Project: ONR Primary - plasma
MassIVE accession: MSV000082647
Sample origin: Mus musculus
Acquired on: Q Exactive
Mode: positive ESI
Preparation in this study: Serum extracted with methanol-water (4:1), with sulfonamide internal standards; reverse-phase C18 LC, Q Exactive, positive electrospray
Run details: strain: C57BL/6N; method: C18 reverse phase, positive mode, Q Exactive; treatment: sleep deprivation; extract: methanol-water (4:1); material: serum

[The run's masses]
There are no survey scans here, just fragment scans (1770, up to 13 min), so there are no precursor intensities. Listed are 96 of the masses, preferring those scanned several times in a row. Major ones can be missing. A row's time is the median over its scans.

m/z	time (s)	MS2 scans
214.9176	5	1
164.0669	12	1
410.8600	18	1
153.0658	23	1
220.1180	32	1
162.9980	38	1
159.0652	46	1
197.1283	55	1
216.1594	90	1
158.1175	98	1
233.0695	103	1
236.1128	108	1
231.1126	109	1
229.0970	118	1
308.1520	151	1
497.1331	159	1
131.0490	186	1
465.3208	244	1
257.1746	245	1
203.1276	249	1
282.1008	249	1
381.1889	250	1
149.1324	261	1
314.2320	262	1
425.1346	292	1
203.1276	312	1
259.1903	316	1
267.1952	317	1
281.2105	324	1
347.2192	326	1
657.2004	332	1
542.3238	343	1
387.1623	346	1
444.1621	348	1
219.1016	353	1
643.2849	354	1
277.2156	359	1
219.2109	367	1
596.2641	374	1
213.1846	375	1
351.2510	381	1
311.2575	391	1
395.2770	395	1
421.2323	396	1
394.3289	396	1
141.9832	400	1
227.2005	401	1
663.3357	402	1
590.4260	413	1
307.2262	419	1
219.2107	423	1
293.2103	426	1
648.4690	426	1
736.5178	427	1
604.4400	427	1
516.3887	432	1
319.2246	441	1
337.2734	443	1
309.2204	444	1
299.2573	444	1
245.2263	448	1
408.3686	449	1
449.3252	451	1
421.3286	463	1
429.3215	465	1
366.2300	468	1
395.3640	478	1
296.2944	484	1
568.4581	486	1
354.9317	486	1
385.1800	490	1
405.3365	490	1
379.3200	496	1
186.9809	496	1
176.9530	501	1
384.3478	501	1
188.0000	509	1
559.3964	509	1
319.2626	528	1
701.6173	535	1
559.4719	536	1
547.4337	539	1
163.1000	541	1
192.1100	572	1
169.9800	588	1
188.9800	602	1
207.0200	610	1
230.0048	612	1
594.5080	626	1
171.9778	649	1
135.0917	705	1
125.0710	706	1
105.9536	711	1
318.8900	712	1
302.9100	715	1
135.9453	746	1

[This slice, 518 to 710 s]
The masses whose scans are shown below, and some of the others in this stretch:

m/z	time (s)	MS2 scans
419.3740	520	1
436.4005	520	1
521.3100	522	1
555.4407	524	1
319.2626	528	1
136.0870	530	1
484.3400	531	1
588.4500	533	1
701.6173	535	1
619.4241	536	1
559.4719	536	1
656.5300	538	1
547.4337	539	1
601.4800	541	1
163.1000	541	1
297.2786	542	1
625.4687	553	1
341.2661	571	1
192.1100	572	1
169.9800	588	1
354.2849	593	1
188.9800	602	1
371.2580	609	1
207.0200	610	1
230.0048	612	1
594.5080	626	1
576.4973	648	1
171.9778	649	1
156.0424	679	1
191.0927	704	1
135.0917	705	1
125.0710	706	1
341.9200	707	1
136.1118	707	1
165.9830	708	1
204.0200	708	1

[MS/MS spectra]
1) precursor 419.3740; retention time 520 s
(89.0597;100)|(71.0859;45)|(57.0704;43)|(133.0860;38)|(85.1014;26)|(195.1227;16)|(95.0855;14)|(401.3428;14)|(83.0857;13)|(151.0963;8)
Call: Ion C24H51O5+, likely [M+H]+ of C24H50O5; structure open. Class: Organooxygen compounds.
Annotated peaks: 195.1227 = C8H19O5+; 151.0963 = C6H15O4+; 95.0855 = C7H11+; 85.1014 = C6H13+; 83.0857 = C6H11+; 71.0859 = C5H11+; 57.0704 = C4H9+
Candidates for C24H50O5 [M+H]+, with the chance of each: 2-[2-[2-(2-hexadecoxyethoxy)ethoxy]ethoxy]ethanol, CCCCCCCCCCCCCCCCOCCOCCOCCOCCO (0.49); something else (0.51)

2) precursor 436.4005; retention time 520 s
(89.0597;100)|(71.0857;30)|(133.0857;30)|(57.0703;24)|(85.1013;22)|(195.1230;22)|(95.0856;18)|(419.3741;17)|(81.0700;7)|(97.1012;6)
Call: Elutes with scan 1, and the two masses fit one molecule, C24H50O5, as [M+H]+ there and [M+NH4]+ here. [M+NH4]+ of C24H50O5; a weak lead is 2-[2-[2-(2-hexadecoxyethoxy)ethoxy]ethoxy]ethanol, CCCCCCCCCCCCCCCCOCCOCCOCCOCCO or something close to it. Class: Organooxygen compounds.
Annotated peaks: 419.3741 = C24H51O5+ loss of NH3; 195.1230 = C8H19O5+; 97.1012 = C7H13+; 95.0856 = C7H11+; 85.1013 = C6H13+; 81.0700 = C6H9+; 71.0857 = C5H11+; 57.0703 = C4H9+
Candidates for C24H50O5 [M+NH4]+, with the chance of each: 2-[2-[2-(2-hexadecoxyethoxy)ethoxy]ethoxy]ethanol, CCCCCCCCCCCCCCCCOCCOCCOCCOCCO (0.43); something else (0.57)

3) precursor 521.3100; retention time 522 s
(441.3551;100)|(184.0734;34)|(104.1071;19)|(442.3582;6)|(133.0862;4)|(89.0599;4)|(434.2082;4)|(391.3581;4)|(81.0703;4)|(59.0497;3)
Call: Neutral losses: SO3 to 441.3551. By mass alone: 104.1071 C5H14NO+. No formula scored well. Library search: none.

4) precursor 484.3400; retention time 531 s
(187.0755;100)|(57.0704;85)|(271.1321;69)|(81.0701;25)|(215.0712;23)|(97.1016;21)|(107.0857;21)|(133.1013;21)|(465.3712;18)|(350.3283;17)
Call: By mass alone: 133.1013 C10H13+, 107.0857 C8H11+, 97.1016 C7H13+, 81.0701 C6H9+, 57.0704 C4H9+. Candidate ion formulas, none certain: C30H46NO4+ 0.28. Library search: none.

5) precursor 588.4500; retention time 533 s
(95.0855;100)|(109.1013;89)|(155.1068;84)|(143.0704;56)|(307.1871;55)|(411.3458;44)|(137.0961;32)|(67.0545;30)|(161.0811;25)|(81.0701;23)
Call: Ion C32H62NO8+, likely [M+NH4]+ of C32H58O8; structure open.
Annotated peaks: 411.3458 = C25H47O4+; 161.0811 = C7H13O4+; 155.1068 = C9H15O2+; 143.0704 = C7H11O3+; 137.0961 = C9H13O+; 109.1013 = C8H13+; 95.0855 = C7H11+; 81.0701 = C6H9+; 67.0545 = C5H7+

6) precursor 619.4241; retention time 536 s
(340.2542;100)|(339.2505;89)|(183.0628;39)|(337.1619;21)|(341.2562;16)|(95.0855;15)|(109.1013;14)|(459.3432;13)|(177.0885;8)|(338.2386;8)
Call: By mass alone: 109.1013 C8H13+, 95.0855 C7H11+. No formula scored well. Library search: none.

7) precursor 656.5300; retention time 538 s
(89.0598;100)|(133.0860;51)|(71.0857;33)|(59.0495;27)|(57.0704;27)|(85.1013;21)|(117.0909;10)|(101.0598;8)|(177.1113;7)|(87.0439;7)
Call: Ion C34H74NO10+, likely [M+NH4]+ of C34H70O10; structure open. Class: Organooxygen compounds.
Annotated peaks: 117.0909 = C6H13O2+; 101.0598 = C5H9O2+; 87.0439 = C4H7O2+; 85.1013 = C6H13+; 71.0857 = C5H11+; 59.0495 = C3H7O+; 57.0704 = C4H9+
Candidates for C34H70O10 [M+NH4]+, with the chance of each: CCCCCCCCCCCCOCC(C)OCC(C)OCC(C)OCC(C)OCCOCCOCCOCCOCCO (0.26); CCCCCCCCCCCCCOCC(C)OCC(C)OCC(C)OCCOCCOCCOCCOCCOCCO (0.06); something else (0.68)

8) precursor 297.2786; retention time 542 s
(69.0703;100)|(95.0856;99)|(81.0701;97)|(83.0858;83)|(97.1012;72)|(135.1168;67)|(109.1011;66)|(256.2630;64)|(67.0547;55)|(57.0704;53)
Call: A weak lead: FA 18:1 methyl ester, C19H36O2, [M+H]+.
Annotated peaks: 135.1168 = C10H15+; 109.1011 = C8H13+; 97.1012 = C7H13+; 95.0856 = C7H11+; 83.0858 = C6H11+; 81.0701 = C6H9+; 69.0703 = C5H9+; 67.0547 = C5H7+; 57.0704 = C4H9+

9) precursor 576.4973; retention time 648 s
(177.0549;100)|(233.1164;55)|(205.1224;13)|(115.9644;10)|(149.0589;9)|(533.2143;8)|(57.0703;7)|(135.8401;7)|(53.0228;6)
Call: Ion C36H66NO4+, likely [M+NH4]+ of C36H62O4; structure open.
Annotated peaks: 233.1164 = C14H17O3+; 205.1224 = C13H17O2+; 177.0549 = C10H9O3+; 149.0589 = C9H9O2+; 57.0703 = C4H9+

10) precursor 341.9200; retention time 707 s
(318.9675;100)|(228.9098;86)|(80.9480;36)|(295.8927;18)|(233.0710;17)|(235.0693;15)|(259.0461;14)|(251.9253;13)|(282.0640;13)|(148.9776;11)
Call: Reads as inorganic or metal-containing ion.

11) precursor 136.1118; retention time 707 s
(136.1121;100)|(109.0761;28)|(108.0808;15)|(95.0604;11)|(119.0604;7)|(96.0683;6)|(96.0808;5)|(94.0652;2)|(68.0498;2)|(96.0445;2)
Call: Ion formula C9H14N+; adduct and structure open.

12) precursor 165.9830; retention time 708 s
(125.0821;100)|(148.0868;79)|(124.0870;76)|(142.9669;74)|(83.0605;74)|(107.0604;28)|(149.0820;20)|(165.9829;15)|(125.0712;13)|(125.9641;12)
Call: No formula scored well. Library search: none.

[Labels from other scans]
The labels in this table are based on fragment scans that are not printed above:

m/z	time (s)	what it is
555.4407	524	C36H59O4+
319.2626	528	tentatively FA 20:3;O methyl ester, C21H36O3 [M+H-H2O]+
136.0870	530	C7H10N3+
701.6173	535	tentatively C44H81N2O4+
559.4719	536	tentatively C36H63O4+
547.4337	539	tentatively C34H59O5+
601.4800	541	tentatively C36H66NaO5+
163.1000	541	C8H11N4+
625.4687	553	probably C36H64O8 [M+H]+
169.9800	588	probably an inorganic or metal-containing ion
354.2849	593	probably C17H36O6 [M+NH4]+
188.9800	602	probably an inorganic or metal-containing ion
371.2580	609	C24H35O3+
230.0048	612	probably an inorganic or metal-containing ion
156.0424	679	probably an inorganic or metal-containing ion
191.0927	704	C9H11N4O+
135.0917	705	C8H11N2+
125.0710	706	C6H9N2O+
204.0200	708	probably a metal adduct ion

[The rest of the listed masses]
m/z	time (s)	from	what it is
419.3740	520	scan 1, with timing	probably [M+H]+ of the molecule that gives 436.4005 (C24H50O5), usually a lab contaminant
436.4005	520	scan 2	tentatively 2-[2-[2-(2-hexadecoxyethoxy)ethoxy]ethoxy]ethanol or an isomer, C24H50O5 [M+NH4]+, usually a lab contaminant
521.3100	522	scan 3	unlabelled
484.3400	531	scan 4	unlabelled
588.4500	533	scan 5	probably C32H58O8 [M+NH4]+
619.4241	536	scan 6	unlabelled
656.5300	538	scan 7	probably C34H70O10 [M+NH4]+
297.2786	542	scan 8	tentatively FA 18:1 methyl ester, C19H36O2 [M+H]+
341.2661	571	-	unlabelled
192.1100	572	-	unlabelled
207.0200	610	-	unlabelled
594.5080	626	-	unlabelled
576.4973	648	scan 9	probably C36H62O4 [M+NH4]+
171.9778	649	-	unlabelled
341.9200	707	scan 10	probably an inorganic or metal-containing ion
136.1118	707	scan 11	probably C9H14N+
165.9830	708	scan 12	unlabelled

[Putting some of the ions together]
- At 520 s, 2 masses probably come from one molecule, tentatively 2-[2-[2-(2-hexadecoxyethoxy)ethoxy]ethoxy]ethanol or an isomer (C24H50O5), usually a lab contaminant: 436.4005 [M+NH4]+ and 419.3740 [M+H]+.